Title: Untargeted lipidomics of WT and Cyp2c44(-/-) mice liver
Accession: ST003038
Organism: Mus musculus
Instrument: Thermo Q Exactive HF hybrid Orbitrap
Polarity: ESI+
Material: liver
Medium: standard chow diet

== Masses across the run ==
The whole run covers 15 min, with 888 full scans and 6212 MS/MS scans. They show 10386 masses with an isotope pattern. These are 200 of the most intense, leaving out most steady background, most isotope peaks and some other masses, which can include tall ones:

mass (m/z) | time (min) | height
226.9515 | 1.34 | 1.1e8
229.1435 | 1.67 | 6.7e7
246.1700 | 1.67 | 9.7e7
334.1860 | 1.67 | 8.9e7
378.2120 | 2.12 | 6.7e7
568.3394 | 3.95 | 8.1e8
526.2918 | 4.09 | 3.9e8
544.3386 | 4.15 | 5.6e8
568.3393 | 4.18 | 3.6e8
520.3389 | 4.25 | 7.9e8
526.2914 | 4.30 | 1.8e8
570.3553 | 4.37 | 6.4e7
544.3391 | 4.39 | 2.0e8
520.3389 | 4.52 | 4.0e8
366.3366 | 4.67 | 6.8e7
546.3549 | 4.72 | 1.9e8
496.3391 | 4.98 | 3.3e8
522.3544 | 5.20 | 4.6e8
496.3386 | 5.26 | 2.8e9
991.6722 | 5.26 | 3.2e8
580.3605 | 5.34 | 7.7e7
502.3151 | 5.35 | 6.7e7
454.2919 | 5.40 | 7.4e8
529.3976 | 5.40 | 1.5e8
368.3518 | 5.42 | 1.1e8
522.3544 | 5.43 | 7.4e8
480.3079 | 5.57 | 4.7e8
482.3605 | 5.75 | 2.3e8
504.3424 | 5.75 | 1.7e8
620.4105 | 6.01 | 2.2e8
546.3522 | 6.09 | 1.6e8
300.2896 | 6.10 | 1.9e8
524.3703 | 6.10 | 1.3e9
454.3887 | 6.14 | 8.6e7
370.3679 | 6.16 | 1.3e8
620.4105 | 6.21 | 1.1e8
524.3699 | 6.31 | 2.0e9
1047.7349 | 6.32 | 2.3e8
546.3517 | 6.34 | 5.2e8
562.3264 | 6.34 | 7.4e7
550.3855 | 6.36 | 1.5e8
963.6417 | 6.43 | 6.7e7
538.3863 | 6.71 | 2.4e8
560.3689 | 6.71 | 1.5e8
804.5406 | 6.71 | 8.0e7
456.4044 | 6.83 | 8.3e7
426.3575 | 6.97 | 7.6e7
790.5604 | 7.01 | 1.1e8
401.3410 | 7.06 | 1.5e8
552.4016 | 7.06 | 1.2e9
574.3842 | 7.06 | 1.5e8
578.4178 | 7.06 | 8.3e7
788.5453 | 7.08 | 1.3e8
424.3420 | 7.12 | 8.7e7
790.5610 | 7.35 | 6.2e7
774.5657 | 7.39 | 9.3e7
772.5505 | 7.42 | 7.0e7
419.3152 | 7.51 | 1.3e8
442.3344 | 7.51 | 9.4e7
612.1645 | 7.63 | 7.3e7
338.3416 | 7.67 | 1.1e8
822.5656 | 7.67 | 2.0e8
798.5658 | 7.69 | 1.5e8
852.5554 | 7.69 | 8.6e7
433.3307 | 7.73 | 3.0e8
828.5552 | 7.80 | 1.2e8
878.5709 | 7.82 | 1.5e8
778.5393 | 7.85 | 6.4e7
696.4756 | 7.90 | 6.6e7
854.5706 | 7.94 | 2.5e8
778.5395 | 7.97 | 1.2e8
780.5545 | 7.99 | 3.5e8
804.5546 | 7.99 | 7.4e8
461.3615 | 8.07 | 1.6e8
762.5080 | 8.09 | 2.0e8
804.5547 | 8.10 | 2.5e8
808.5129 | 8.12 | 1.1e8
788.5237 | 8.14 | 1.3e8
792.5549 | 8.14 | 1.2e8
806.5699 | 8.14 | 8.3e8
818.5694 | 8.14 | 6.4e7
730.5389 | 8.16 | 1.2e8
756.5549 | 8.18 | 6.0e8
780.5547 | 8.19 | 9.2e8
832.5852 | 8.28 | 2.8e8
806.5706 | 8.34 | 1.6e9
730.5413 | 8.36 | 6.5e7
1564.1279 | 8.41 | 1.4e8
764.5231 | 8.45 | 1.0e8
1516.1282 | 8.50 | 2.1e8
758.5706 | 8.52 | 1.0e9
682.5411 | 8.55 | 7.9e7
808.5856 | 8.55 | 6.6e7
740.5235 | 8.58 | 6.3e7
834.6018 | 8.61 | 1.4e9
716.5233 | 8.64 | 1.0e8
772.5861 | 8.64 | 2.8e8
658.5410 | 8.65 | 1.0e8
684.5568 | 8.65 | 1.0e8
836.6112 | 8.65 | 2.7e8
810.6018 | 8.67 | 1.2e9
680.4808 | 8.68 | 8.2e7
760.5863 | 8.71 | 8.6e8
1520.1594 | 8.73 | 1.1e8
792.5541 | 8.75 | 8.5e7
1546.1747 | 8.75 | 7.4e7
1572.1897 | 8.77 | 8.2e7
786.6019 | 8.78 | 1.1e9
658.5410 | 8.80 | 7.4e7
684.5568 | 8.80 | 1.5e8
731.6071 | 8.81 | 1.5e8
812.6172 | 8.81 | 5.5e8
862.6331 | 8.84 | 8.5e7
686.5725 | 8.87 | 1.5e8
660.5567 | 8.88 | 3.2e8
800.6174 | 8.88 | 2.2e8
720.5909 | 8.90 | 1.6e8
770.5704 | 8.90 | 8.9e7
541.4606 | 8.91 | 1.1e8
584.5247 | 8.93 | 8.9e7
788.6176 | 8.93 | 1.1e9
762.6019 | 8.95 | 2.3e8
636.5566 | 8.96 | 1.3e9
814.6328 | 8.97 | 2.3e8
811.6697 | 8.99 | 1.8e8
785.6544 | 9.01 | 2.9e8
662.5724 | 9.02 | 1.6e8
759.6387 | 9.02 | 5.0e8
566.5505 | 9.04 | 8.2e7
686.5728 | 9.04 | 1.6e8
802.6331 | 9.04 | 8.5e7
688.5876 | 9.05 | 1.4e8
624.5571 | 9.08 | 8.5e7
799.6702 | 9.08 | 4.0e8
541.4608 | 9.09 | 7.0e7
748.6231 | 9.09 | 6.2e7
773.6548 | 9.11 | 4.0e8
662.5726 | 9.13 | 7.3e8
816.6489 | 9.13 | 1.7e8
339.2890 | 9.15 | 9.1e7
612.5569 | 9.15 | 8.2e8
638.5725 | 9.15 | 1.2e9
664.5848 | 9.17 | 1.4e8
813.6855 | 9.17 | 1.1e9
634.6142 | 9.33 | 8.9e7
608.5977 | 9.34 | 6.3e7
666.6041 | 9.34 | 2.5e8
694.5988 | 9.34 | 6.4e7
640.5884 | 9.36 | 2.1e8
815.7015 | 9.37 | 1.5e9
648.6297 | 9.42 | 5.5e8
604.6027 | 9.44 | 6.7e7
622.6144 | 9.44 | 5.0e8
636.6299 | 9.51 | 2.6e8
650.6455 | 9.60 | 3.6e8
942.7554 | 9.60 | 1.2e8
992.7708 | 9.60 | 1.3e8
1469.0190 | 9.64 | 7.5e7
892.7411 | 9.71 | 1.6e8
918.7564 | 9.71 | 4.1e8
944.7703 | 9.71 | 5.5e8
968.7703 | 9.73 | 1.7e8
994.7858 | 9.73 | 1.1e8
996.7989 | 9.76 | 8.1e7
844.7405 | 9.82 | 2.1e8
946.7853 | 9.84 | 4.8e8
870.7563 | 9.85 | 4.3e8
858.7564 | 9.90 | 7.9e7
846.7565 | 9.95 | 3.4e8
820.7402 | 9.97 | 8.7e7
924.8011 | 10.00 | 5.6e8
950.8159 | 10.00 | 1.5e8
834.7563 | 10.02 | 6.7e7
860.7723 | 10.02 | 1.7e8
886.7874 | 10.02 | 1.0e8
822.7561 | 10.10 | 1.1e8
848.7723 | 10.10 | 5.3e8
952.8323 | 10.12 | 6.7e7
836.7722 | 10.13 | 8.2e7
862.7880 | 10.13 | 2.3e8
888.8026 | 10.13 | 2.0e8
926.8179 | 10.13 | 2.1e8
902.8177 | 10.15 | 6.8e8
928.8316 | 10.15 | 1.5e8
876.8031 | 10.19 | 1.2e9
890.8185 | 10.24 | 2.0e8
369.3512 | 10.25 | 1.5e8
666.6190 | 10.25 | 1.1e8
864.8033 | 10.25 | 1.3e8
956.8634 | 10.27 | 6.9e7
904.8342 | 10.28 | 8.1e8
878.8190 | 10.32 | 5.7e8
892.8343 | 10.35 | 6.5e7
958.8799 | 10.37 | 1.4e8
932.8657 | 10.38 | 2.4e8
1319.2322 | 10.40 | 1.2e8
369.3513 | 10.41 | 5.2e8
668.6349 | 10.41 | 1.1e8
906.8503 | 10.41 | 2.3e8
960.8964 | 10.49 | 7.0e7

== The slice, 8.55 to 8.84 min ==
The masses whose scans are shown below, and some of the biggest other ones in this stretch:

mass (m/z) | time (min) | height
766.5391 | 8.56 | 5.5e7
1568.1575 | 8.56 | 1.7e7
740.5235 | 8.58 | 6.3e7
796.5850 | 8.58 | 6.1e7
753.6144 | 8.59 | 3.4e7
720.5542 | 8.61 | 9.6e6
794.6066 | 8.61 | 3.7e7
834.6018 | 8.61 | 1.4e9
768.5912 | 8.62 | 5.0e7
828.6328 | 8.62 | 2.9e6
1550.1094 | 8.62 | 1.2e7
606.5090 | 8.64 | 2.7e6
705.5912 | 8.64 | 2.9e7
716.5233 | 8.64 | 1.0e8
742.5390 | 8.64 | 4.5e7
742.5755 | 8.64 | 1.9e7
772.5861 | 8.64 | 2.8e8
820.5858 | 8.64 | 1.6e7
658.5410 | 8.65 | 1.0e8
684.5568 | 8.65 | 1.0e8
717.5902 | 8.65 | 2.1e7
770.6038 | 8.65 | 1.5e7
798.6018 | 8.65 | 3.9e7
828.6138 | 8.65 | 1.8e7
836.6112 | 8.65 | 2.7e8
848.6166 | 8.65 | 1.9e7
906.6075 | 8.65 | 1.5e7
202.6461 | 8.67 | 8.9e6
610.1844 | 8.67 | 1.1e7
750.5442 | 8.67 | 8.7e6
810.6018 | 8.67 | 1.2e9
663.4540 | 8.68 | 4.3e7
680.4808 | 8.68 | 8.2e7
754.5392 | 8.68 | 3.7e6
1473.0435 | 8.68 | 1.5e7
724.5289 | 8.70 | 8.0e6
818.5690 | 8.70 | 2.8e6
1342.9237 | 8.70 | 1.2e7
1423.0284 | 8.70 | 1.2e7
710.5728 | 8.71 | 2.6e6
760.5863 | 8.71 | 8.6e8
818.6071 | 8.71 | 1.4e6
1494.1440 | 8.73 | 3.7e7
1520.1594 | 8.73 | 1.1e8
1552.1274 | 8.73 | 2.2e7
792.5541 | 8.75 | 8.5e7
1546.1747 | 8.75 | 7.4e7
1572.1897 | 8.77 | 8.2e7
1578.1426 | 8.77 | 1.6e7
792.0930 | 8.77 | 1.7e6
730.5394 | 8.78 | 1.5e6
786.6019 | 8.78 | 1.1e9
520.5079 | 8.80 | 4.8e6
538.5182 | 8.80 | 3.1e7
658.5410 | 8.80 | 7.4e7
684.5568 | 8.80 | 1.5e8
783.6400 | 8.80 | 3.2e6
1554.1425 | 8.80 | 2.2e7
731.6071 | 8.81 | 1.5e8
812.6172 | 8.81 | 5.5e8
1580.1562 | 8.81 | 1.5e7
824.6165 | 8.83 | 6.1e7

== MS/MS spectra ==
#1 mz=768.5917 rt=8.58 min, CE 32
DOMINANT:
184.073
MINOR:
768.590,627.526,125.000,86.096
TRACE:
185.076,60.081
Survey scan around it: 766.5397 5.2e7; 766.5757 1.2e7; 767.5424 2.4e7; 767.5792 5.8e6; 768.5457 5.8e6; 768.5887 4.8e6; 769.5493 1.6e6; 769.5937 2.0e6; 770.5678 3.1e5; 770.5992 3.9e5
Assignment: Ion formula probably C44H83NO7P+. Confidence 0.85. The spectrum may be mixed.
Peak assignments: 768.590 = C44H83NO7P+ precursor; 184.073 = C5H15NO4P+; 125.000 = C2H6O4P+; 86.096 = C5H12N+; 60.081 = C3H10N+

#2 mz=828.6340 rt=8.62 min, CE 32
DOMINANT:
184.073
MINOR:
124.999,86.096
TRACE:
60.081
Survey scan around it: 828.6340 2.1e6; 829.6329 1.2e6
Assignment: Low-mass fragments fit 86.096 C5H12N+, 60.081 C3H10N+.

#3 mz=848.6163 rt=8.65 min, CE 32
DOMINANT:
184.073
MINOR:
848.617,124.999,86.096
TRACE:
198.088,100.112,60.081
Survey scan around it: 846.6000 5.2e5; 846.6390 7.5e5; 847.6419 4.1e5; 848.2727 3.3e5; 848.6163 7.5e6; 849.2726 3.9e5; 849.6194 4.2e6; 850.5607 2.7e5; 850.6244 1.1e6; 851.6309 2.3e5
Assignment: Composition C49H87NO8P+; not identified further. Confidence 0.99. Likely class: Glycerophospholipids.
Peak assignments: 848.617 = C49H87NO8P+ precursor; 198.088 = C6H17NO4P+; 184.073 = C5H15NO4P+; 124.999 = C2H6O4P+; 86.096 = C5H12N+

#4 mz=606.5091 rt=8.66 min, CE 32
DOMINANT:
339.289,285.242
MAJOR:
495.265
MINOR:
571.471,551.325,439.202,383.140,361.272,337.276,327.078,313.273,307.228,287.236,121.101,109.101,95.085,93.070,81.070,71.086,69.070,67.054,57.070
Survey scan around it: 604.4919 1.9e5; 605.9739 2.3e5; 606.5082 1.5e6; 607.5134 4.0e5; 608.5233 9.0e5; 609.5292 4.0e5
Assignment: Level 3: DG 34:4 | C37H64O5 | [M+NH4]+. Sum composition; the individual chains are not resolved.
Peak assignments: 571.471 = C37H63O4+ (loss of H2O + NH3); 361.272 = C23H37O3+; 339.289 = C21H39O3+; 313.273 = C19H37O3+; 287.236 = C20H31O+; 285.242 = C17H33O3+; 109.101 = C8H13+; 95.085 = C7H11+; 93.070 = C7H9+; 81.070 = C6H9+; 71.086 = C5H11+; 69.070 = C5H9+; 67.054 = C5H7+; 57.070 = C4H9+

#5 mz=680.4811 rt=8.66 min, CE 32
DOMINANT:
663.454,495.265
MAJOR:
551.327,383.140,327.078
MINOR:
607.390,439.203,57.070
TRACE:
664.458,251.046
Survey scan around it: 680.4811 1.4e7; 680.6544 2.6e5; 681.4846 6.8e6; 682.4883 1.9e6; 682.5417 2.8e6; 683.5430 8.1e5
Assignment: [M+NH4]+ of C42H63O4P; probably Tris(2,4-di-tert-butylphenyl)phosphate, CC(C)(C)c1ccc(OP(=O)(Oc2ccc(C(C)(C)C)cc2C(C)(C)C)Oc2ccc(C(C)(C)C)cc2C(C)(C)C)c(C(C)(C)C)c1 or a near isomer. Confidence 0.76.
Peak assignments: 663.454 = C42H64O4P+ (loss of NH3); 607.390 = C38H56O4P+ (loss of C4H11N); 551.327 = C34H48O4P+; 495.265 = C30H40O4P+; 439.203 = C26H32O4P+; 383.140 = C22H24O4P+; 57.070 = C4H9+
Candidates for C42H63O4P [M+NH4]+, with the chance of each: 0.36 Tris(2,4-di-tert-butylphenyl)phosphate, CC(C)(C)c1ccc(OP(=O)(Oc2ccc(C(C)(C)C)cc2C(C)(C)C)Oc2ccc(C(C)(C)C)cc2C(C)(C)C)c(C(C)(C)C)c1; 0.64 none of these

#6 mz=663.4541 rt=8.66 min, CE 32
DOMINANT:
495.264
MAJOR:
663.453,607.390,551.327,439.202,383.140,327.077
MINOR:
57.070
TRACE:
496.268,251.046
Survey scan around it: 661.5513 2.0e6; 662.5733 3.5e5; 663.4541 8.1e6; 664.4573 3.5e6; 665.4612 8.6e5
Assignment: Appears at about the same time as scan 5, and the two masses fit one molecule, C42H63O4P, as [M+NH4]+ there and [M+H]+ here. The ion is then C42H64O4P+.
Peak assignments: 663.453 = C42H64O4P+ precursor; 607.390 = C38H56O4P+ (loss of C4H8); 551.327 = C34H48O4P+; 495.264 = C30H40O4P+; 439.202 = C26H32O4P+; 383.140 = C22H24O4P+; 327.077 = C18H16O4P+; 251.046 = C12H12O4P+; 57.070 = C4H9+

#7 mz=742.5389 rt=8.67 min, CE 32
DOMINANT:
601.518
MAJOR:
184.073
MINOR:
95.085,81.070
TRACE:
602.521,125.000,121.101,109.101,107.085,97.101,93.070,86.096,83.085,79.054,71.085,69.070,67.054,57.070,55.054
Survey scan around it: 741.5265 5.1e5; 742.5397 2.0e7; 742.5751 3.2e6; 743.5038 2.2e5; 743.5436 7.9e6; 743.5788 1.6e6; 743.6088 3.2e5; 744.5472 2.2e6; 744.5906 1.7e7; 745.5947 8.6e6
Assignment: Composition C41H77NO8P+; not identified further. Confidence 1.00. Likely class: Glycerophospholipids.
Peak assignments: 601.518 = C39H69O4+; 184.073 = C5H15NO4P+; 109.101 = C8H13+; 95.085 = C7H11+; 93.070 = C7H9+; 86.096 = C5H12N+; 83.085 = C6H11+; 81.070 = C6H9+; 79.054 = C6H7+; 71.085 = C5H11+; 69.070 = C5H9+; 67.054 = C5H7+; 57.070 = C4H9+

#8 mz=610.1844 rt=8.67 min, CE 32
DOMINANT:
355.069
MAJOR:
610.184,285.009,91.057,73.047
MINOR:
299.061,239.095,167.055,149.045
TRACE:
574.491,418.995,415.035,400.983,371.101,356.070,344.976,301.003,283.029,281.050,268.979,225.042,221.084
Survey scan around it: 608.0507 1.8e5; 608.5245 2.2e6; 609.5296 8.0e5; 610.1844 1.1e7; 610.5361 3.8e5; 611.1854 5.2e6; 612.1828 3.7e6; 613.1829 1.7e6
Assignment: Reads as siloxane background ion. Confidence 0.95.

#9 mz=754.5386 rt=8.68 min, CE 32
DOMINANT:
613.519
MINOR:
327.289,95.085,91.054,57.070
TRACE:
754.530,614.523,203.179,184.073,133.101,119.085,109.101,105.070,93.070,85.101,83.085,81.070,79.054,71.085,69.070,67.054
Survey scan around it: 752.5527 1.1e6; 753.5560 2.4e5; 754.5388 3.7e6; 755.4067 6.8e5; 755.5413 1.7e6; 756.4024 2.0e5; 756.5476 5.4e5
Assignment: Lipid: PE 37:4 (C42H76NO8P, [M+H]+). Only the total of carbons and double bonds is known.
Peak assignments: 754.530 = C42H77NO8P+ precursor; 613.519 = C40H69O4+; 327.289 = C20H39O3+; 133.101 = C10H13+; 119.085 = C9H11+; 109.101 = C8H13+; 105.070 = C8H9+; 95.085 = C7H11+; 93.070 = C7H9+; 91.054 = C7H7+; 85.101 = C6H13+; 83.085 = C6H11+; 81.070 = C6H9+; 79.054 = C6H7+; 71.085 = C5H11+; 69.070 = C5H9+; 67.054 = C5H7+; 57.070 = C4H9+

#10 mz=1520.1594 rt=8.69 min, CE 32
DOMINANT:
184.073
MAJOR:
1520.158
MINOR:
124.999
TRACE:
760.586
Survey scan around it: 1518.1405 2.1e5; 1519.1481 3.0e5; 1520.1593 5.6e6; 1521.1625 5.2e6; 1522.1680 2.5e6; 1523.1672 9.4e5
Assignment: Probably PC 34:1, C42H82NO8P, as [2M+H]+. Another ion of the same compound would help confirm this. Confidence 0.87.
Peak assignments: 1520.158 = C84H165N2O16P2+ precursor; 184.073 = C5H15NO4P+; 124.999 = C2H6O4P+

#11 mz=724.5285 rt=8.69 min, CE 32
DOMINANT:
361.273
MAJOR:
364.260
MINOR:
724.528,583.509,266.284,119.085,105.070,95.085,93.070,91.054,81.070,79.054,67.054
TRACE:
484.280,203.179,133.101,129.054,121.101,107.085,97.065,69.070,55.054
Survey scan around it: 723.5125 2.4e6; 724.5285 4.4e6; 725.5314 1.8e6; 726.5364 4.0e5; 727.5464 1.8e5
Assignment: Lipid PE O-36:5 (C41H74NO7P, [M+H]+); chains and positions are not fixed. Confidence 0.98.
Peak assignments: 724.528 = C41H75NO7P+ precursor; 583.509 = C39H67O3+; 484.280 = C25H43NO6P+; 361.273 = C23H37O3+; 266.284 = C18H36N+; 203.179 = C15H23+; 133.101 = C10H13+; 129.054 = C6H9O3+; 119.085 = C9H11+; 107.085 = C8H11+; 105.070 = C8H9+; 97.065 = C6H9O+; 95.085 = C7H11+; 93.070 = C7H9+; 91.054 = C7H7+; 81.070 = C6H9+; 79.054 = C6H7+; 69.070 = C5H9+; 67.054 = C5H7+; 55.054 = C4H7+

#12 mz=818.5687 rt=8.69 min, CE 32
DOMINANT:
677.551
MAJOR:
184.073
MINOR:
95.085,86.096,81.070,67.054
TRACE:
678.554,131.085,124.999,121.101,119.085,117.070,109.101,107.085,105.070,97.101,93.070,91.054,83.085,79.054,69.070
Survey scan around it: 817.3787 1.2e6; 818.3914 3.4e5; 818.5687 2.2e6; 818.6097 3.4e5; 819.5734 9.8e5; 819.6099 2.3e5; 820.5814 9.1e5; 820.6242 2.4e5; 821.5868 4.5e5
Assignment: Composition C47H81NO8P+; not identified further. Confidence 0.96. Likely class: Glycerophospholipids.
Peak assignments: 677.551 = C45H73O4+; 184.073 = C5H15NO4P+; 131.085 = C10H11+; 124.999 = C2H6O4P+; 117.070 = C9H9+; 109.101 = C8H13+; 105.070 = C8H9+; 97.101 = C7H13+; 95.085 = C7H11+; 93.070 = C7H9+; 91.054 = C7H7+; 86.096 = C5H12N+; 83.085 = C6H11+; 81.070 = C6H9+; 79.054 = C6H7+; 69.070 = C5H9+; 67.054 = C5H7+

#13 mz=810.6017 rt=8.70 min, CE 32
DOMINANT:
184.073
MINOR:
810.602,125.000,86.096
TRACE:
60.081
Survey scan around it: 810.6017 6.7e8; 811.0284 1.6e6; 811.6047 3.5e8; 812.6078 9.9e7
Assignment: phosphatidylcholine; PC 38:4; C46H84NO8P; [M+H]+.
Peak assignments: 810.602 = C46H85NO8P+ precursor; 184.073 = C5H15NO4P+; 125.000 = C2H6O4P+; 86.096 = C5H12N+; 60.081 = C3H10N+

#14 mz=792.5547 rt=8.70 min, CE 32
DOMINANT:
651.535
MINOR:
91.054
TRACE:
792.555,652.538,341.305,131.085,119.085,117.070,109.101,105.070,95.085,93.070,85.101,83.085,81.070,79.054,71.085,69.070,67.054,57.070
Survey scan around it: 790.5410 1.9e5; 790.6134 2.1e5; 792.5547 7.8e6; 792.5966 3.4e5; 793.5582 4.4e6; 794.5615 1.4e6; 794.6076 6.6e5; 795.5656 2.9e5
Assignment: [M+H]+ of PE 40:6, C45H78NO8P (rule-based lipid annotation). Only the total of carbons and double bonds is known.
Peak assignments: 792.555 = C45H79NO8P+ precursor; 651.535 = C43H71O4+; 131.085 = C10H11+; 119.085 = C9H11+; 117.070 = C9H9+; 109.101 = C8H13+; 105.070 = C8H9+; 95.085 = C7H11+; 93.070 = C7H9+; 91.054 = C7H7+; 85.101 = C6H13+; 81.070 = C6H9+; 79.054 = C6H7+; 71.085 = C5H11+; 67.054 = C5H7+; 57.070 = C4H9+

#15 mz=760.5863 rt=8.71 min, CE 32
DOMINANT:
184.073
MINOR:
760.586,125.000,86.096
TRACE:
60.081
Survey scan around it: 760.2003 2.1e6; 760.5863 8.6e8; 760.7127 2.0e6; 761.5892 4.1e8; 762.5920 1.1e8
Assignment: Elutes with scan 10, and the two masses fit one molecule, C42H82NO8P, as [2M+H]+ there and [M+H]+ here. [M+H]+ of PC 34:1, C42H82NO8P (rule-based lipid annotation).
Peak assignments: 760.586 = C42H83NO8P+ precursor; 184.073 = C5H15NO4P+; 125.000 = C2H6O4P+; 86.096 = C5H12N+; 60.081 = C3H10N+

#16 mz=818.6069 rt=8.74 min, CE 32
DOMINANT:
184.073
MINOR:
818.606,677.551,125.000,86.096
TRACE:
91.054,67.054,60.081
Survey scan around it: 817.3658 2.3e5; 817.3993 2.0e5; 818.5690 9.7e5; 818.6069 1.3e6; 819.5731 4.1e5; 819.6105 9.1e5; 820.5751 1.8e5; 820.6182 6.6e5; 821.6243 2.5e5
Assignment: Lipid: PC O-40:7 (C48H84NO7P, [M+H]+).
Peak assignments: 818.606 = C48H85NO7P+ precursor; 184.073 = C5H15NO4P+; 125.000 = C2H6O4P+; 86.096 = C5H12N+; 60.081 = C3H10N+

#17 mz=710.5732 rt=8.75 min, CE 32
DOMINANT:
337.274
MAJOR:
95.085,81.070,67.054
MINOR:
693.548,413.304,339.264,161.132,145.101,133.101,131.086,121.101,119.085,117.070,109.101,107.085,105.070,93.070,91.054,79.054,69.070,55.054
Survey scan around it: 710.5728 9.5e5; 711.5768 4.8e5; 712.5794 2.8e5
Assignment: Lipid: DG 18:2_24:6 (C45H72O5, [M+NH4]+). Double-bond positions are not determined.
Peak assignments: 693.548 = C45H73O5+ (loss of NH3); 413.304 = C27H41O3+; 337.274 = C21H37O3+; 161.132 = C12H17+; 145.101 = C11H13+; 133.101 = C10H13+; 131.086 = C10H11+; 119.085 = C9H11+; 117.070 = C9H9+; 109.101 = C8H13+; 107.085 = C8H11+; 105.070 = C8H9+; 95.085 = C7H11+; 93.070 = C7H9+; 91.054 = C7H7+; 81.070 = C6H9+; 79.054 = C6H7+; 69.070 = C5H9+; 67.054 = C5H7+; 55.054 = C4H7+

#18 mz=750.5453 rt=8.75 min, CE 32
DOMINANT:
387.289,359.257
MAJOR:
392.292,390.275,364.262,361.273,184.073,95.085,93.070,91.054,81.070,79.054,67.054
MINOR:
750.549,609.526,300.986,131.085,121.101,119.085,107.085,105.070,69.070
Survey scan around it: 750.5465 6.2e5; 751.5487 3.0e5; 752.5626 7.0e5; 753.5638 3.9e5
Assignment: Composition C43H77NO7P+; not identified further. Confidence 1.00.
Peak assignments: 750.549 = C43H77NO7P+ precursor; 609.526 = C41H69O3+; 390.275 = C20H41NO4P+; 387.289 = C25H39O3+; 361.273 = C23H37O3+; 359.257 = C23H35O3+; 184.073 = C5H15NO4P+; 131.085 = C10H11+; 119.085 = C9H11+; 107.085 = C8H11+; 105.070 = C8H9+; 95.085 = C7H11+; 93.070 = C7H9+; 91.054 = C7H7+; 81.070 = C6H9+; 79.054 = C6H7+; 69.070 = C5H9+; 67.054 = C5H7+

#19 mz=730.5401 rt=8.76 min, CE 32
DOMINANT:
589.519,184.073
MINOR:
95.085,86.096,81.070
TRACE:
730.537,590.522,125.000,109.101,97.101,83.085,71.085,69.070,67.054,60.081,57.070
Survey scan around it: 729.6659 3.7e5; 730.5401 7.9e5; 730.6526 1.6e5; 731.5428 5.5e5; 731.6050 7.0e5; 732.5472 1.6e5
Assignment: Composition C40H77NO8P+; not identified further. Confidence 1.00.
Peak assignments: 730.537 = C40H77NO8P+ precursor; 589.519 = C38H69O4+; 184.073 = C5H15NO4P+; 125.000 = C2H6O4P+; 109.101 = C8H13+; 95.085 = C7H11+; 86.096 = C5H12N+; 81.070 = C6H9+; 71.085 = C5H11+; 67.054 = C5H7+; 57.070 = C4H9+

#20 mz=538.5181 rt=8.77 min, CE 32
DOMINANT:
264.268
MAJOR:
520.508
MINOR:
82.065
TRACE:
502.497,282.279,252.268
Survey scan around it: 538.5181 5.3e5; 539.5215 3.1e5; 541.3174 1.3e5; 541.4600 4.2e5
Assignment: Level 3: Cer 18:1;O2/16:0 | C34H67NO3 | [M+H]+. Double-bond positions are not determined.
Peak assignments: 520.508 = C34H66NO2+ (loss of H2O); 502.497 = C34H64NO+ (loss of 2 H2O); 282.279 = C18H36NO+; 264.268 = C18H34N+; 252.268 = C17H34N+; 82.065 = C5H8N+

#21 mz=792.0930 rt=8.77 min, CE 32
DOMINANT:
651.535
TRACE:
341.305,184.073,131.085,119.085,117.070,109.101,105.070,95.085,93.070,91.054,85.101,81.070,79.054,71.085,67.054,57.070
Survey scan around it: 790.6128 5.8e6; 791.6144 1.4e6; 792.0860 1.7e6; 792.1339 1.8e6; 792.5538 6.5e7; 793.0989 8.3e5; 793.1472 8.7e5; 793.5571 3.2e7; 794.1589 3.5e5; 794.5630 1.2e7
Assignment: Low-mass fragments fit 105.070 C8H9+, 95.085 C7H11+, 93.070 C7H9+, 91.054 C7H7+, 81.070 C6H9+, 79.054 C6H7+, 71.085 C5H11+, 67.054 C5H7+, 57.070 C4H9+. The spectrum may be mixed.

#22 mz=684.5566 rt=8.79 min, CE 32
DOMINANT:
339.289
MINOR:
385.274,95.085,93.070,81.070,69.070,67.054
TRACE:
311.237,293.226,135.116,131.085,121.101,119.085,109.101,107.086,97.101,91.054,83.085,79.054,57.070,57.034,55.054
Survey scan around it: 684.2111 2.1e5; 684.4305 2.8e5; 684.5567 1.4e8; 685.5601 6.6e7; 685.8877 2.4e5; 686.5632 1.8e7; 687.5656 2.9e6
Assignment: Ion formula probably C43H74NO5+.
Peak assignments: 385.274 = C25H37O3+; 339.289 = C21H39O3+; 311.237 = C22H31O+; 293.226 = C22H29+; 135.116 = C10H15+; 131.085 = C10H11+; 119.085 = C9H11+; 109.101 = C8H13+; 107.086 = C8H11+; 97.101 = C7H13+; 95.085 = C7H11+; 93.070 = C7H9+; 91.054 = C7H7+; 83.085 = C6H11+; 81.070 = C6H9+; 79.054 = C6H7+; 69.070 = C5H9+; 67.054 = C5H7+; 57.070 = C4H9+; 57.034 = C3H5O+; 55.054 = C4H7+

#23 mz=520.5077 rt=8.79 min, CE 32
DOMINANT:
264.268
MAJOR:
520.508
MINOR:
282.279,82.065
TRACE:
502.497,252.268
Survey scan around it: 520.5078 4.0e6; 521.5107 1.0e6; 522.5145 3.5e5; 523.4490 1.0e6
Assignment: Appears at about the same time as scan 20, and together they fit one molecule, C34H67NO3, as [M+H]+ there and [M+H-H2O]+ here. So this ion is probably C34H66NO2+.
Peak assignments: 520.508 = C34H66NO2+ precursor; 502.497 = C34H64NO+ (loss of H2O); 282.279 = C18H36NO+; 264.268 = C18H34N+; 252.268 = C17H34N+; 82.065 = C5H8N+

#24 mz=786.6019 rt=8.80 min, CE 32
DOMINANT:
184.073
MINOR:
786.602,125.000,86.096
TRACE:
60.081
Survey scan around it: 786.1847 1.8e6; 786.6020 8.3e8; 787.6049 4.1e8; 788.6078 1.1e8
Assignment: Fragments are those of a phosphatidylcholine. Mass fits PC 36:2, C44H84NO8P, as [M+H]+.
Peak assignments: 786.602 = C44H85NO8P+ precursor; 184.073 = C5H15NO4P+; 125.000 = C2H6O4P+; 86.096 = C5H12N+

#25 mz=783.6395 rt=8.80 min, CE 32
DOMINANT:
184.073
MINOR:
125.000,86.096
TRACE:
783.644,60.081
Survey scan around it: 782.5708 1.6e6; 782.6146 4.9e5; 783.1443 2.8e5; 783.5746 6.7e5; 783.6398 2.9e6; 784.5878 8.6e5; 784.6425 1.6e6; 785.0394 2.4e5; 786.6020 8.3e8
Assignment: sphingomyelin; SM 40:3;O2; C45H87N2O6P; [M+H]+. Sum composition; the individual chains are not resolved.
Peak assignments: 783.644 = C45H88N2O6P+ precursor; 184.073 = C5H15NO4P+; 125.000 = C2H6O4P+; 86.096 = C5H12N+

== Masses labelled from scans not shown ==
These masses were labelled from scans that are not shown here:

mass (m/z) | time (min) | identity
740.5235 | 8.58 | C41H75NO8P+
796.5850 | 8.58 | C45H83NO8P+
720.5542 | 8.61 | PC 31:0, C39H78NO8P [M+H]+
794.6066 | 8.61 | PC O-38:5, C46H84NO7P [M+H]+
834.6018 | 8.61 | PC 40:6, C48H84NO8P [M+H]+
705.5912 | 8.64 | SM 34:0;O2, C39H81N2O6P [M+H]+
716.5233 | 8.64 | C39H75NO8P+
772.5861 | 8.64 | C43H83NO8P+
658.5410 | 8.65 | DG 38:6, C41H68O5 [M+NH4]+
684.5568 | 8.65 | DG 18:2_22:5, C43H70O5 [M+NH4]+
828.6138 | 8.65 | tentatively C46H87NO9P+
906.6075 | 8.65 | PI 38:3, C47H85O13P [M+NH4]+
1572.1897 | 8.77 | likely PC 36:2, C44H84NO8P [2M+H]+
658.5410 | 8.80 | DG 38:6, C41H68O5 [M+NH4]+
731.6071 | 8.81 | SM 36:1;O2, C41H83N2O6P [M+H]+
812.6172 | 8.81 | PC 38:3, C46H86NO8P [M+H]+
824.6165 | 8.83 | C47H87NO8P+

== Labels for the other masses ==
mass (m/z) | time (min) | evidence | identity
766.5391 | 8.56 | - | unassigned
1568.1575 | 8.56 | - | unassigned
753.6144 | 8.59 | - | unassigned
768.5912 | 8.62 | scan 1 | tentatively C44H83NO7P+ (the spectrum may be mixed)
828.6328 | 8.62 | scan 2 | unassigned
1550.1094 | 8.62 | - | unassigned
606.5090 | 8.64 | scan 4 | DG 34:4, C37H64O5 [M+NH4]+
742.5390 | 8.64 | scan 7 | C41H77NO8P+
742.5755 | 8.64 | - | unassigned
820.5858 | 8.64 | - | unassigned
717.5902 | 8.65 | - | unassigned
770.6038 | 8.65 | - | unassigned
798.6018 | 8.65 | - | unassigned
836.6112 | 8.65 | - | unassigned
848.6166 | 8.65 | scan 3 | C49H87NO8P+
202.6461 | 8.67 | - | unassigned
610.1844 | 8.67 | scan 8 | probably a siloxane background ion
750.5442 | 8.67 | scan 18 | C43H77NO7P+
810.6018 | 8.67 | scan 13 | PC 38:4, C46H84NO8P [M+H]+
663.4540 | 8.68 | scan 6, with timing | probably [M+H]+ of the molecule that gives 680.4808 (likely Tris(2,4-di-tert-butylphenyl)phosphate or an isomer), usually a lab contaminant
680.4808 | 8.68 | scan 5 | likely Tris(2,4-di-tert-butylphenyl)phosphate or an isomer, C42H63O4P [M+NH4]+, usually a lab contaminant
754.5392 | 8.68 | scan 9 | PE 37:4, C42H76NO8P [M+H]+
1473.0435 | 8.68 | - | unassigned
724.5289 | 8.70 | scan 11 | PE O-36:5, C41H74NO7P [M+H]+
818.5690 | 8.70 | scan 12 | C47H81NO8P+
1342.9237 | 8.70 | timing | probably [2M+NH4]+ of the molecule that gives 680.4808 (likely Tris(2,4-di-tert-butylphenyl)phosphate or an isomer), usually a lab contaminant
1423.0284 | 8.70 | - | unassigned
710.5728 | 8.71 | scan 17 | DG 18:2_24:6, C45H72O5 [M+NH4]+
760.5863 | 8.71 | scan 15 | PC 34:1, C42H82NO8P [M+H]+
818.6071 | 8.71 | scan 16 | PC O-40:7, C48H84NO7P [M+H]+
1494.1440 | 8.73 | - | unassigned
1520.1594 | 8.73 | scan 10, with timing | probably [2M+H]+ of the molecule that gives 760.5863 (PC 34:1)
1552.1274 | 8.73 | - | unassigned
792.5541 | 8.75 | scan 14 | PE 40:6, C45H78NO8P [M+H]+
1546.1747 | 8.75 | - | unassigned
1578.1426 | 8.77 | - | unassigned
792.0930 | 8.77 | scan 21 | unassigned
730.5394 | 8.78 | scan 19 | C40H77NO8P+
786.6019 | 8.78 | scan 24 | PC 36:2, C44H84NO8P [M+H]+
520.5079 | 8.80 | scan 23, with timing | probably [M+H-H2O]+ of the molecule that gives 538.5182 (Cer 18:1;O2/16:0)
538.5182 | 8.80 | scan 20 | Cer 18:1;O2/16:0, C34H67NO3 [M+H]+
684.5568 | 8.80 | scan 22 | tentatively C43H74NO5+
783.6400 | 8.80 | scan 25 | SM 40:3;O2, C45H87N2O6P [M+H]+
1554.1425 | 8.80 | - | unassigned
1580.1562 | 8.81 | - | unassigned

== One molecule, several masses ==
- At 8.68 min, 3 masses probably come from one molecule, likely Tris(2,4-di-tert-butylphenyl)phosphate or an isomer (C42H63O4P), usually a lab contaminant: 680.4808 [M+NH4]+, 663.4540 [M+H]+ and 1342.9237 [2M+NH4]+.
- At 8.71 min, 2 masses probably come from one molecule, PC 34:1 (C42H82NO8P): 760.5863 [M+H]+ and 1520.1594 [2M+H]+.
- At 8.80 min, 2 masses probably come from one molecule, Cer 18:1;O2/16:0 (C34H67NO3): 538.5182 [M+H]+ and 520.5079 [M+H-H2O]+.